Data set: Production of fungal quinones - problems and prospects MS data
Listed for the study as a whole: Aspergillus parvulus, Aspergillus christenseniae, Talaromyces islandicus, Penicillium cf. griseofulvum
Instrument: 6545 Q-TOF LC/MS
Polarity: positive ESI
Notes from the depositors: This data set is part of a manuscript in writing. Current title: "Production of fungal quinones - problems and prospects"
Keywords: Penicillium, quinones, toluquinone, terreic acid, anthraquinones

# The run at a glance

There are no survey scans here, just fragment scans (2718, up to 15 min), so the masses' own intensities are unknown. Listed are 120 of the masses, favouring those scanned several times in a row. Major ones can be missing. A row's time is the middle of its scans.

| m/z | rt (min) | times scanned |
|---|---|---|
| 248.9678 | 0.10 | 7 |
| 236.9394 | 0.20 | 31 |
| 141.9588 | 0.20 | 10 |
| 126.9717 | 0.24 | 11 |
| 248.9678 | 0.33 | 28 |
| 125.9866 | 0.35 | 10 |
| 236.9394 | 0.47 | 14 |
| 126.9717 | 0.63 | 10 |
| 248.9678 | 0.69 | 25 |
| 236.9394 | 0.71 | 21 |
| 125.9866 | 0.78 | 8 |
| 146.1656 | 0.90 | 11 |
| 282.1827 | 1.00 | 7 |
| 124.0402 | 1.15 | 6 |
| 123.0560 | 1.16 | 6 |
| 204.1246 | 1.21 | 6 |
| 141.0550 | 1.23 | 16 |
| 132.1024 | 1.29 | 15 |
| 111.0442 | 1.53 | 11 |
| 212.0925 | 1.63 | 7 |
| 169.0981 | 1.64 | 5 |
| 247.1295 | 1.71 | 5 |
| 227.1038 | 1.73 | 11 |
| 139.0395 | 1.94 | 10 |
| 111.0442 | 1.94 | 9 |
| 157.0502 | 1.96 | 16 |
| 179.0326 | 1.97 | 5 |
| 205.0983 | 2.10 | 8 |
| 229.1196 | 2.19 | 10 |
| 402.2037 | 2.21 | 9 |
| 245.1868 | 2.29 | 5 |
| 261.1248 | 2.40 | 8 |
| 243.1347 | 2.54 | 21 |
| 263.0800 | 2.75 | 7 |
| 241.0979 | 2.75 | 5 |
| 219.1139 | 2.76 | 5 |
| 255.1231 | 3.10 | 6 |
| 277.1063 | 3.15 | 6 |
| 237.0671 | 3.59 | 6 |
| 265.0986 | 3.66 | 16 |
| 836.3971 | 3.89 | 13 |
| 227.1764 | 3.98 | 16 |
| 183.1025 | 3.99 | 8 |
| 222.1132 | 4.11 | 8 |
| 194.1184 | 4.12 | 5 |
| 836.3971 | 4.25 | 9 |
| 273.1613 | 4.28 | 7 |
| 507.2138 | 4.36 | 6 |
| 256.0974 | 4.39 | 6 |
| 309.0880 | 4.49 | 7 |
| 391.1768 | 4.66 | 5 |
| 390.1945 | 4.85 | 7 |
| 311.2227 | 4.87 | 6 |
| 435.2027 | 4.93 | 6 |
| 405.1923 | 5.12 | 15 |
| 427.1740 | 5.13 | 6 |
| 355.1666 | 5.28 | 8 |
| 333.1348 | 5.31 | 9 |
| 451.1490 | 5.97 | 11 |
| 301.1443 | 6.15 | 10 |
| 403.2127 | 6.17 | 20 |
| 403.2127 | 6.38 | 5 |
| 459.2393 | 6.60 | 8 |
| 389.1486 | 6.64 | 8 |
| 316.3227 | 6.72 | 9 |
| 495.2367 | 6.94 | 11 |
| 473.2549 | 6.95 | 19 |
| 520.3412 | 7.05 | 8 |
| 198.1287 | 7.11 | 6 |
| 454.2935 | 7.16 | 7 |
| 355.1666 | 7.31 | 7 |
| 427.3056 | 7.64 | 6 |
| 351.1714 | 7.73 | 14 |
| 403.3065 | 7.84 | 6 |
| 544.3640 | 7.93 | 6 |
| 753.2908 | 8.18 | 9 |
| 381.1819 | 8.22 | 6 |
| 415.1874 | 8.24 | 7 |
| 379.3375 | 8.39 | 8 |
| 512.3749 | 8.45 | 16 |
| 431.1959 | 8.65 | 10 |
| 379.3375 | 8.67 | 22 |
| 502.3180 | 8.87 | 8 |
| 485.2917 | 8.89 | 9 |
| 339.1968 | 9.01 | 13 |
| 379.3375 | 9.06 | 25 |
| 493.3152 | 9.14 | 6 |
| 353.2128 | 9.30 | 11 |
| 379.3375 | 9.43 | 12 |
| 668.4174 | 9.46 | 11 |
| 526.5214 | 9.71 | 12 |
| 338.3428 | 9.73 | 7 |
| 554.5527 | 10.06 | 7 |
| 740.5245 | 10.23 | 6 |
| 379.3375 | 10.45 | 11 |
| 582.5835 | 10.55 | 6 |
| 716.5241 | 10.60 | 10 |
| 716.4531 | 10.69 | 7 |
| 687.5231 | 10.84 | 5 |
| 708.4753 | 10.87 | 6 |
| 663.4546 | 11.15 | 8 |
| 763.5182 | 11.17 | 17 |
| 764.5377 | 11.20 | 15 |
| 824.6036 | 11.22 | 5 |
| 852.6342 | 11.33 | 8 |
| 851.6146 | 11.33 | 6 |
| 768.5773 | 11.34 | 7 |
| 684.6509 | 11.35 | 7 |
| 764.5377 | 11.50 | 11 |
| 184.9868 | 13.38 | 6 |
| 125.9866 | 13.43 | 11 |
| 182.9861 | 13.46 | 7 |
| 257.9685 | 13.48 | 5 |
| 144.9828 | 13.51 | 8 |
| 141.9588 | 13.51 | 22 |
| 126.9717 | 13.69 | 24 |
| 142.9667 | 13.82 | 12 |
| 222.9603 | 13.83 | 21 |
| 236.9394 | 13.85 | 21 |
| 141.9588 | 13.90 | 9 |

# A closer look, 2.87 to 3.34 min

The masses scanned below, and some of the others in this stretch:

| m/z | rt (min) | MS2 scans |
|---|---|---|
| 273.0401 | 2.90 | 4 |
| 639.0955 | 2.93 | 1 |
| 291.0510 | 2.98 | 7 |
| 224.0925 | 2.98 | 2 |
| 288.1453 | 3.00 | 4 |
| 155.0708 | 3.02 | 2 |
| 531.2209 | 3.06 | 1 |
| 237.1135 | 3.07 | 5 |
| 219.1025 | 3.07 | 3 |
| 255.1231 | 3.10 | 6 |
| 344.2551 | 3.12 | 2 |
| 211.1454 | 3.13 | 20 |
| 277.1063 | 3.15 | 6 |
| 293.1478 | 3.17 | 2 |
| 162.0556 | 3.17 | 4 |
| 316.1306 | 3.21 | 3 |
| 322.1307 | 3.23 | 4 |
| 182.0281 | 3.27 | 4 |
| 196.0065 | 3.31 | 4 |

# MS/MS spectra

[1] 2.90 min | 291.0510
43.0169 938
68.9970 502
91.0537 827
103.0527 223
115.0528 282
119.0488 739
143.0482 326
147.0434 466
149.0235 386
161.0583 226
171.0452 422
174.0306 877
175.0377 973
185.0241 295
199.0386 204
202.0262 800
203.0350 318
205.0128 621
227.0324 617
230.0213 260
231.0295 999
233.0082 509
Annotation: The ion is C14H11O7+.
Fragment ions:
43.0169 C2H3O+
68.9970 C3HO2+
91.0537 C7H7+
103.0527 C8H7+
115.0528 C9H7+
119.0488 C8H7O+
143.0482 C10H7O+
147.0434 C9H7O2+
149.0235 C8H5O3+
161.0583 C10H9O2+
174.0306 C10H6O3+•
175.0377 C10H7O3+
199.0386 C12H7O3+
202.0262 C11H6O4+•
227.0324 C13H7O4+
231.0295 C12H7O5+

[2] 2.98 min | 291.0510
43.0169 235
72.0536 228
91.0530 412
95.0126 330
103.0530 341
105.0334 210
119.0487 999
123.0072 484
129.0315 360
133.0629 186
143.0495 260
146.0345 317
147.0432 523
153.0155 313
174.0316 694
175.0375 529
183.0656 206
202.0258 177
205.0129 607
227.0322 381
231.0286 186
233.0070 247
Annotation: C14H11O7+; most likely C14H10O7 as [M+H]+. No structure assigned.
Fragment ions:
43.0169 C2H3O+
91.0530 C7H7+
95.0126 C5H3O2+
103.0530 C8H7+
105.0334 C7H5O+
119.0487 C8H7O+
143.0495 C10H7O+
147.0432 C9H7O2+
174.0316 C10H6O3+•
175.0375 C10H7O3+
202.0258 C11H6O4+•
227.0322 C13H7O4+
231.0286 C12H7O5+

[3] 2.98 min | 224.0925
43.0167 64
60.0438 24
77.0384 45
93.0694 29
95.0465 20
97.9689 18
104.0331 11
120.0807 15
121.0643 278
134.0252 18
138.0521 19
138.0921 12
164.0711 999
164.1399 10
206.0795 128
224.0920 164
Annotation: C11H14NO4+; most likely C11H13NO4 as [M+H]+. No structure assigned.
Fragment ions:
43.0167 C2H3O+
77.0384 C6H5+
121.0643 C8H9O+
164.0711 C9H10NO2+
206.0795 C11H12NO3+
224.0920 C11H14NO4+ precursor
Candidates for C11H13NO4 [M+H]+, with the chance of each:
3-[2-(4-hydroxyphenyl)ethylamino]-3-oxopropanoic acid, O=C(O)CC(=O)NCCc1ccc(O)cc1 (in silico) (0.15)
other (0.85)

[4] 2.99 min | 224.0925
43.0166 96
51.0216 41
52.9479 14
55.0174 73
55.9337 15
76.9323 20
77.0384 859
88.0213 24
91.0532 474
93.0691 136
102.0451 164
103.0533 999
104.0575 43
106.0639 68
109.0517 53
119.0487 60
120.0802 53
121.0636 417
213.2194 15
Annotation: The ion is C11H14NO4+.
Fragment ions:
43.0166 C2H3O+
55.0174 C3H3O+
77.0384 C6H5+
91.0532 C7H7+
93.0691 C7H9+
102.0451 C8H6+•
103.0533 C8H7+
106.0639 C7H8N+
119.0487 C8H7O+
120.0802 C8H10N+
121.0636 C8H9O+

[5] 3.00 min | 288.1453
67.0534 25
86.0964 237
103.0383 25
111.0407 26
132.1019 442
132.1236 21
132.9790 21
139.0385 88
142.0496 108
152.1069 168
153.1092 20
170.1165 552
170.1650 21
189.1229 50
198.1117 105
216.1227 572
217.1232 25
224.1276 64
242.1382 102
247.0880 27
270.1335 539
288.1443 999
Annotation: C13H22NO6+; most likely C13H21NO6 as [M+H]+. No structure assigned. Class: Carboxylic acids and derivatives.
Fragment ions:
67.0534 C5H7+
86.0964 C5H12N+
103.0383 C4H7O3+
132.1019 C6H14NO2+
139.0385 C7H7O3+
142.0496 C6H8NO3+
152.1069 C9H14NO+
170.1165 C9H16NO2+
198.1117 C10H16NO3+
216.1227 C10H18NO4+
224.1276 C12H18NO3+
242.1382 C12H20NO4+
270.1335 C13H20NO5+
288.1443 C13H22NO6+ precursor

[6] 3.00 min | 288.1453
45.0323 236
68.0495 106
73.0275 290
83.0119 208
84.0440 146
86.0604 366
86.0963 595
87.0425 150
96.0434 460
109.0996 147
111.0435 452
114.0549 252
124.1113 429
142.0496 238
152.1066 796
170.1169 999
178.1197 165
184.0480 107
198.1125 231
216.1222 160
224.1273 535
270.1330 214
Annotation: C13H22NO6+; most likely C13H21NO6 as [M+H]+. No structure assigned. Class: Carboxylic acids and derivatives.
Fragment ions:
45.0323 C2H5O+
68.0495 C4H6N+
73.0275 C3H5O2+
83.0119 C4H3O2+
84.0440 C4H6NO+
86.0604 C4H8NO+
86.0963 C5H12N+
96.0434 C5H6NO+
109.0996 C8H13+
111.0435 C6H7O2+
114.0549 C5H8NO2+
124.1113 C8H14N+
142.0496 C6H8NO3+
152.1066 C9H14NO+
170.1169 C9H16NO2+
198.1125 C10H16NO3+
216.1222 C10H18NO4+
224.1273 C12H18NO3+
270.1330 C13H20NO5+

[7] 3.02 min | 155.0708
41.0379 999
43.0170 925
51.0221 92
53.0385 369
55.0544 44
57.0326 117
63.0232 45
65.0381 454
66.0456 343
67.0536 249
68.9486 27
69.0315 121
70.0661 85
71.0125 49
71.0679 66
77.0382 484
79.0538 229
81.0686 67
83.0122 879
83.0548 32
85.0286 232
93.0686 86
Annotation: C8H11O3+; most likely C8H10O3 as [M+H]+. No structure assigned.
Fragment ions:
41.0379 C3H5+
43.0170 C2H3O+
51.0221 C4H3+
53.0385 C4H5+
55.0544 C4H7+
57.0326 C3H5O+
63.0232 C5H3+
65.0381 C5H5+
67.0536 C5H7+
71.0125 C3H3O2+
77.0382 C6H5+
79.0538 C6H7+
81.0686 C6H9+
83.0122 C4H3O2+
85.0286 C4H5O2+
93.0686 C7H9+

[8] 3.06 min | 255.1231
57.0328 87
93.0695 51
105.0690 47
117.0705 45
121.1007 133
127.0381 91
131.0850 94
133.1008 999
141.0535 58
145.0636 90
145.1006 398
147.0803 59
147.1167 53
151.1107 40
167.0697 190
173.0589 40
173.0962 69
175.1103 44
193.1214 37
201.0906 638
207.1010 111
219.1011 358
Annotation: C13H19O5+; most likely C13H18O5 as [M+H]+. No structure assigned.
Fragment ions:
57.0328 C3H5O+
93.0695 C7H9+
105.0690 C8H9+
117.0705 C9H9+
121.1007 C9H13+
127.0381 C6H7O3+
131.0850 C10H11+
133.1008 C10H13+
141.0535 C7H9O3+
145.0636 C10H9O+
145.1006 C11H13+
147.0803 C10H11O+
147.1167 C11H15+
151.1107 C10H15O+
167.0697 C9H11O3+
173.0589 C11H9O2+
173.0962 C12H13O+
175.1103 C12H15O+
201.0906 C13H13O2+
207.1010 C12H15O3+
219.1011 C13H15O3+

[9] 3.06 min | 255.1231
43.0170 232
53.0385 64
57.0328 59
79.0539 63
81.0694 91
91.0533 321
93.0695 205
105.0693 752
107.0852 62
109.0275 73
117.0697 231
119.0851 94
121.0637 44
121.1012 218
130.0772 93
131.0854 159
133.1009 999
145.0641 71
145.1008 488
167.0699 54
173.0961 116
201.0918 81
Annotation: C13H19O5+; most likely C13H18O5 as [M+H]+. No structure assigned.
Fragment ions:
43.0170 C2H3O+
53.0385 C4H5+
57.0328 C3H5O+
79.0539 C6H7+
81.0694 C6H9+
91.0533 C7H7+
93.0695 C7H9+
105.0693 C8H9+
107.0852 C8H11+
109.0275 C6H5O2+
117.0697 C9H9+
119.0851 C9H11+
121.0637 C8H9O+
121.1012 C9H13+
131.0854 C10H11+
133.1009 C10H13+
145.0641 C10H9O+
145.1008 C11H13+
167.0699 C9H11O3+
173.0961 C12H13O+

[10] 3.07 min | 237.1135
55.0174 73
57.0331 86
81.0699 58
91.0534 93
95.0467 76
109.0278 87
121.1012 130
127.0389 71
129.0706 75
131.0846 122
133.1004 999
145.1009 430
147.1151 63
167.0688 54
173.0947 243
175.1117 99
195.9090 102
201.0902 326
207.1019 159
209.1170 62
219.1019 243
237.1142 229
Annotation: C13H17O4+; most likely C13H16O4 as [M+H]+. No structure assigned.
Fragment ions:
55.0174 C3H3O+
57.0331 C3H5O+
81.0699 C6H9+
91.0534 C7H7+
109.0278 C6H5O2+
121.1012 C9H13+
127.0389 C6H7O3+
129.0706 C10H9+
131.0846 C10H11+
133.1004 C10H13+
145.1009 C11H13+
167.0688 C9H11O3+
173.0947 C12H13O+
175.1117 C12H15O+
201.0902 C13H13O2+
207.1019 C12H15O3+
209.1170 C12H17O3+
219.1019 C13H15O3+

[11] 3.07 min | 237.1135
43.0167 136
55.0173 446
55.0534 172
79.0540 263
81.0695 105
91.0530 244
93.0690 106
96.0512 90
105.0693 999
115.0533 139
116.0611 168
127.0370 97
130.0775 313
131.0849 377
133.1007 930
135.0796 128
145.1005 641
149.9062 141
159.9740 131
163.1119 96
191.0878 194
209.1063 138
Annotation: C13H17O4+; most likely C13H16O4 as [M+H]+. No structure assigned.
Fragment ions:
43.0167 C2H3O+
55.0173 C3H3O+
55.0534 C4H7+
79.0540 C6H7+
81.0695 C6H9+
91.0530 C7H7+
93.0690 C7H9+
105.0693 C8H9+
115.0533 C9H7+
116.0611 C9H8+•
130.0775 C10H10+•
131.0849 C10H11+
133.1007 C10H13+
135.0796 C9H11O+
145.1005 C11H13+
163.1119 C11H15O+

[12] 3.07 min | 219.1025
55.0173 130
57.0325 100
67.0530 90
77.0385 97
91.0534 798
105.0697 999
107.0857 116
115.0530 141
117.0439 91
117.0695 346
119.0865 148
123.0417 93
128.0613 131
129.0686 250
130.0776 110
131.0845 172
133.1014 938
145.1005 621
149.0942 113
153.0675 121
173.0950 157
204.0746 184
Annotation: Comes out with scan 8, and together they fit one molecule, C13H18O5, as [M+H]+ there and [M+H-2H2O]+ here. That would make the ion C13H15O3+.
Fragment ions:
55.0173 C3H3O+
57.0325 C3H5O+
67.0530 C5H7+
77.0385 C6H5+
91.0534 C7H7+
105.0697 C8H9+
107.0857 C8H11+
115.0530 C9H7+
117.0695 C9H9+
128.0613 C10H8+•
129.0686 C10H9+
130.0776 C10H10+•
131.0845 C10H11+
133.1014 C10H13+
145.1005 C11H13+
173.0950 C12H13O+

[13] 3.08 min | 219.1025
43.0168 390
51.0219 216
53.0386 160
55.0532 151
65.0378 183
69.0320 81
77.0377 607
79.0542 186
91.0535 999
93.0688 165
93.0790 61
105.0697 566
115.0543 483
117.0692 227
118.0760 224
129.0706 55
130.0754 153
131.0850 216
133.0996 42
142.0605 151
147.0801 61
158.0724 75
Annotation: Appears at about the same time as scan 8, and together they fit one molecule, C13H18O5, as [M+H]+ there and [M+H-2H2O]+ here. The ion is then C13H15O3+.
Fragment ions:
43.0168 C2H3O+
51.0219 C4H3+
53.0386 C4H5+
55.0532 C4H7+
65.0378 C5H5+
77.0377 C6H5+
79.0542 C6H7+
91.0535 C7H7+
93.0688 C7H9+
105.0697 C8H9+
115.0543 C9H7+
117.0692 C9H9+
129.0706 C10H9+
131.0850 C10H11+
133.0996 C10H13+
147.0801 C10H11O+

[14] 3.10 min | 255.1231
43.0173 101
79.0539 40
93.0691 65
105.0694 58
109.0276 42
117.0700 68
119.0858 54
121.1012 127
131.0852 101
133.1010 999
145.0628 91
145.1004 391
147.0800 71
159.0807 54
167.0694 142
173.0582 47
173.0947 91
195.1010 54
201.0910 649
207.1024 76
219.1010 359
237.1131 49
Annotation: C13H19O5+; most likely C13H18O5 as [M+H]+. No structure assigned.
Fragment ions:
43.0173 C2H3O+
79.0539 C6H7+
93.0691 C7H9+
105.0694 C8H9+
109.0276 C6H5O2+
117.0700 C9H9+
119.0858 C9H11+
121.1012 C9H13+
131.0852 C10H11+
133.1010 C10H13+
145.1004 C11H13+
147.0800 C10H11O+
159.0807 C11H11O+
167.0694 C9H11O3+
173.0582 C11H9O2+
173.0947 C12H13O+
195.1010 C11H15O3+
201.0910 C13H13O2+
219.1010 C13H15O3+

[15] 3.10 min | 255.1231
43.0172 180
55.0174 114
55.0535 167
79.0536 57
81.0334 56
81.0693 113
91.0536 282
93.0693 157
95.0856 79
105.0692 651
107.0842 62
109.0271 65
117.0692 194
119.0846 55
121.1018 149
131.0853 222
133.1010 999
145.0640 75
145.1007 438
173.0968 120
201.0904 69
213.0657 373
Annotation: C13H19O5+; most likely C13H18O5 as [M+H]+. No structure assigned.
Fragment ions:
43.0172 C2H3O+
55.0174 C3H3O+
55.0535 C4H7+
79.0536 C6H7+
81.0334 C5H5O+
81.0693 C6H9+
91.0536 C7H7+
93.0693 C7H9+
95.0856 C7H11+
105.0692 C8H9+
107.0842 C8H11+
109.0271 C6H5O2+
117.0692 C9H9+
119.0846 C9H11+
121.1018 C9H13+
131.0853 C10H11+
133.1010 C10H13+
145.0640 C10H9O+
145.1007 C11H13+
201.0904 C13H13O2+

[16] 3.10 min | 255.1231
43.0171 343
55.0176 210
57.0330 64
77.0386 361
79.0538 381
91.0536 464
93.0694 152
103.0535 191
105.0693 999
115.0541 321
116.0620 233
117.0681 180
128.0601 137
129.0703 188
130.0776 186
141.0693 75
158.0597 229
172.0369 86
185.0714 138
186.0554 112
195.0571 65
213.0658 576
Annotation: C13H19O5+; most likely C13H18O5 as [M+H]+. No structure assigned.
Fragment ions:
43.0171 C2H3O+
55.0176 C3H3O+
57.0330 C3H5O+
77.0386 C6H5+
79.0538 C6H7+
91.0536 C7H7+
93.0694 C7H9+
103.0535 C8H7+
105.0693 C8H9+
115.0541 C9H7+
116.0620 C9H8+•
129.0703 C10H9+
130.0776 C10H10+•
141.0693 C11H9+

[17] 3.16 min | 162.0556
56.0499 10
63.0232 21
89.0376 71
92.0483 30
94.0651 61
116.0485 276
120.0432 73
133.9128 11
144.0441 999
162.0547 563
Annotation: C9H8NO2+; most likely C9H7NO2 as [M+H]+. No structure assigned.
Fragment ions:
89.0376 C7H5+
116.0485 C8H6N+
120.0432 C7H6NO+
144.0441 C9H6NO+
162.0547 C9H8NO2+ precursor
Candidates for C9H7NO2 [M+H]+, with the chance of each:
2,4-Quinolinediol, Oc1cc(O)c2ccccc2n1 (0.21)
2,8-Quinolinediol, O=c1ccc2cccc(O)c2[nH]1 (0.06)
quinoline-2,6-diol, Oc1ccc2nc(O)ccc2c1 (0.04)
7-hydroxy-1H-quinolin-2-one, O=c1ccc2ccc(O)cc2[nH]1 (0.04)
other (0.65)

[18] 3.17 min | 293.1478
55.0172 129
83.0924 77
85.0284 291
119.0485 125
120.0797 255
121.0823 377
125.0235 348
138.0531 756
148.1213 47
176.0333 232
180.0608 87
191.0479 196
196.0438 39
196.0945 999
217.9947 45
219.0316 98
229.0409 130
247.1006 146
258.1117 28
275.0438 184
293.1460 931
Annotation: C13H22N2NaO4+; most likely C13H22N2O4 as [M+Na]+. No structure assigned. Class: Carboxylic acids and derivatives. A better scan would help confirm this.
Fragment ions:
55.0172 C3H3O+
85.0284 C4H5O2+
119.0485 C8H7O+
120.0797 C8H10N+
125.0235 C6H5O3+
138.0531 C5H9NNaO2+
196.0945 C8H15NNaO3+
293.1460 C13H22N2NaO4+ precursor

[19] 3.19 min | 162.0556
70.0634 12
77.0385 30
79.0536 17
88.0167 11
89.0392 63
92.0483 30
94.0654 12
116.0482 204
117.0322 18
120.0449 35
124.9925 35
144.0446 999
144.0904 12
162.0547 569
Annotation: C9H8NO2+; most likely C9H7NO2 as [M+H]+. No structure assigned.
Fragment ions:
89.0392 C7H5+
116.0482 C8H6N+
144.0446 C9H6NO+
162.0547 C9H8NO2+ precursor
Candidates for C9H7NO2 [M+H]+, with the chance of each:
2,4-Quinolinediol, Oc1cc(O)c2ccccc2n1 (0.21)
2,8-Quinolinediol, O=c1ccc2cccc(O)c2[nH]1 (0.06)
quinoline-2,6-diol, Oc1ccc2nc(O)ccc2c1 (0.04)
7-hydroxy-1H-quinolin-2-one, O=c1ccc2ccc(O)cc2[nH]1 (0.04)
other (0.65)

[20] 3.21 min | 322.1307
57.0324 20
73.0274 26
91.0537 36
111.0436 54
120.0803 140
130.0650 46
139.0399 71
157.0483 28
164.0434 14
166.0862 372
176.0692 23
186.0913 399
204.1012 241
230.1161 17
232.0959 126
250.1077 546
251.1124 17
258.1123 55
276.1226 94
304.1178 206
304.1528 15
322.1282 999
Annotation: C16H20NO6+; most likely C16H19NO6 as [M+H]+. No structure assigned. Class: Carboxylic acids and derivatives.
Fragment ions:
73.0274 C3H5O2+
91.0537 C7H7+
111.0436 C6H7O2+
120.0803 C8H10N+
130.0650 C9H8N+
157.0483 C7H9O4+
166.0862 C9H12NO2+
176.0692 C10H10NO2+
186.0913 C12H12NO+
204.1012 C12H14NO2+
232.0959 C13H14NO3+
250.1077 C13H16NO4+
258.1123 C15H16NO3+
276.1226 C15H18NO4+
304.1178 C16H18NO5+
322.1282 C16H20NO6+ precursor

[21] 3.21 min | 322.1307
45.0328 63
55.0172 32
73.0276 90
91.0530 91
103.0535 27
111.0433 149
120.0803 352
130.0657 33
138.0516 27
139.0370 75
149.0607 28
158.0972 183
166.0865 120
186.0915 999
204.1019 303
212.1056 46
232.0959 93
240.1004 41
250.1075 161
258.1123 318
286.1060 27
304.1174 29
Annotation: C16H20NO6+; most likely C16H19NO6 as [M+H]+. No structure assigned. Class: Carboxylic acids and derivatives.
Fragment ions:
45.0328 C2H5O+
73.0276 C3H5O2+
91.0530 C7H7+
111.0433 C6H7O2+
120.0803 C8H10N+
166.0865 C9H12NO2+
186.0915 C12H12NO+
204.1019 C12H14NO2+
212.1056 C14H14NO+
232.0959 C13H14NO3+
240.1004 C15H14NO2+
250.1075 C13H16NO4+
258.1123 C15H16NO3+

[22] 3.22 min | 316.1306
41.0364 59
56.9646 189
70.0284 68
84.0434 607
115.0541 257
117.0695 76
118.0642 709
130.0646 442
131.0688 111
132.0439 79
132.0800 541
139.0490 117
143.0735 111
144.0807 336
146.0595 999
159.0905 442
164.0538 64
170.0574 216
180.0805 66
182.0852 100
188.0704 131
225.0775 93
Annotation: C16H18N3O4+; most likely C16H17N3O4 as [M+H]+. No structure assigned. Class: Carboxylic acids and derivatives.
Fragment ions:
70.0284 C3H4NO+
84.0434 C4H6NO+
115.0541 C9H7+
117.0695 C9H9+
118.0642 C8H8N+
130.0646 C9H8N+
132.0439 C8H6NO+
132.0800 C9H10N+
139.0490 C6H7N2O2+
143.0735 C10H9N+•
144.0807 C10H10N+
146.0595 C9H8NO+
159.0905 C10H11N2+
170.0574 C8H10O4+•
180.0805 C13H10N+
188.0704 C11H10NO2+
Candidates for C16H17N3O4 [M+H]+, with the chance of each:
PyroGlu-Trp, O=C1CCC(C(=O)NC(Cc2c[nH]c3ccccc23)C(=O)O)N1 (0.45)
other (0.55)

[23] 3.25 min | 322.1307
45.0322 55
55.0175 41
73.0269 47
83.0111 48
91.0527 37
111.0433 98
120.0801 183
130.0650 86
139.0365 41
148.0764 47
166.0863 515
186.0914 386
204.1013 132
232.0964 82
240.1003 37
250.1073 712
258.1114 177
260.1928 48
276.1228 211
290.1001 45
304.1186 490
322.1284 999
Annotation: C16H20NO6+; most likely C16H19NO6 as [M+H]+. No structure assigned. Class: Carboxylic acids and derivatives.
Fragment ions:
55.0175 C3H3O+
91.0527 C7H7+
111.0433 C6H7O2+
120.0801 C8H10N+
130.0650 C9H8N+
166.0863 C9H12NO2+
186.0914 C12H12NO+
204.1013 C12H14NO2+
232.0964 C13H14NO3+
240.1003 C15H14NO2+
250.1073 C13H16NO4+
258.1114 C15H16NO3+
276.1228 C15H18NO4+
290.1001 C15H16NO5+
304.1186 C16H18NO5+
322.1284 C16H20NO6+ precursor

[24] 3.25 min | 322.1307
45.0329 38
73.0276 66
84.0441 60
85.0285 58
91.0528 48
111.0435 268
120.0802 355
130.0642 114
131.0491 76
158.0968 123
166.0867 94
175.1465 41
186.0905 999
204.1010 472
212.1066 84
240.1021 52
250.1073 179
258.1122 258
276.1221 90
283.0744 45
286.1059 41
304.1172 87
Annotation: C16H20NO6+; most likely C16H19NO6 as [M+H]+. No structure assigned. Class: Carboxylic acids and derivatives.
Fragment ions:
73.0276 C3H5O2+
84.0441 C4H6NO+
85.0285 C4H5O2+
91.0528 C7H7+
111.0435 C6H7O2+
120.0802 C8H10N+
130.0642 C9H8N+
131.0491 C9H7O+
158.0968 C11H12N+
166.0867 C9H12NO2+
175.1465 C13H19+
186.0905 C12H12NO+
204.1010 C12H14NO2+
212.1066 C14H14NO+
240.1021 C15H14NO2+
250.1073 C13H16NO4+
258.1122 C15H16NO3+
276.1221 C15H18NO4+
286.1059 C16H16NO4+
304.1172 C16H18NO5+

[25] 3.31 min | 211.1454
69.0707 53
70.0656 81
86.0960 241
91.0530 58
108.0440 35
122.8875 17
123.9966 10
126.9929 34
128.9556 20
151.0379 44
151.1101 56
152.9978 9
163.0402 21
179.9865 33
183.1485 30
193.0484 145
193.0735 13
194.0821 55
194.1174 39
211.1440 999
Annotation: The ion is C11H19N2O2+.
Fragment ions:
69.0707 C5H9+
70.0656 C4H8N+
86.0960 C5H12N+
91.0530 C7H7+
108.0440 C6H6NO+
151.1101 C10H15O+
183.1485 C10H19N2O+
194.1174 C11H16NO2+
211.1440 C11H19N2O2+ precursor

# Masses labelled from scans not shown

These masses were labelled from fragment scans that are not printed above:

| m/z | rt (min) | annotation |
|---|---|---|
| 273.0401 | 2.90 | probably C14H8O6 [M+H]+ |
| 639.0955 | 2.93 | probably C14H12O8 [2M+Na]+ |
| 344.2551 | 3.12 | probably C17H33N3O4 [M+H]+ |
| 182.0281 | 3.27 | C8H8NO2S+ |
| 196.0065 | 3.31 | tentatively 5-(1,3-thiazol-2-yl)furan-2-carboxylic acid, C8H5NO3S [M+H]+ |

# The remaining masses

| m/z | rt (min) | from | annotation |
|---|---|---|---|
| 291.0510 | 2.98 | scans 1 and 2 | probably C14H10O7 [M+H]+ |
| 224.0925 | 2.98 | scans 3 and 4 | probably C11H13NO4 [M+H]+ |
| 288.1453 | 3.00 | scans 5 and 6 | probably C13H21NO6 [M+H]+ |
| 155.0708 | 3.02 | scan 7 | probably C8H10O3 [M+H]+ |
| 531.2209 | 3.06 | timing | probably [2M+Na]+ of the molecule that gives 255.1231 (C13H18O5) |
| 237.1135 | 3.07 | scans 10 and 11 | probably C13H16O4 [M+H]+ |
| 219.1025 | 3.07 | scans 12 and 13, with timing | probably [M+H-2H2O]+ of the molecule that gives 255.1231 (C13H18O5) |
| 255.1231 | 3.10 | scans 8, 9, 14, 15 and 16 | probably C13H18O5 [M+H]+ |
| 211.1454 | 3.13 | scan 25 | C11H19N2O2+ |
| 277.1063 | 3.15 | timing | probably [M+Na]+ of the molecule that gives 255.1231 (C13H18O5) |
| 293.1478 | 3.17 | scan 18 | probably C13H22N2O4 [M+Na]+ |
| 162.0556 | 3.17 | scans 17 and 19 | probably C9H7NO2 [M+H]+ |
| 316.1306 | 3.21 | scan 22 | probably C16H17N3O4 [M+H]+ |
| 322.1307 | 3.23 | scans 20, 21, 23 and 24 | probably C16H19NO6 [M+H]+ |

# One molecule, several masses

- At 3.10 min, 4 masses probably come from one molecule, C13H18O5: 255.1231 [M+H]+, 277.1063 [M+Na]+, 219.1025 [M+H-2H2O]+ and 531.2209 [2M+Na]+.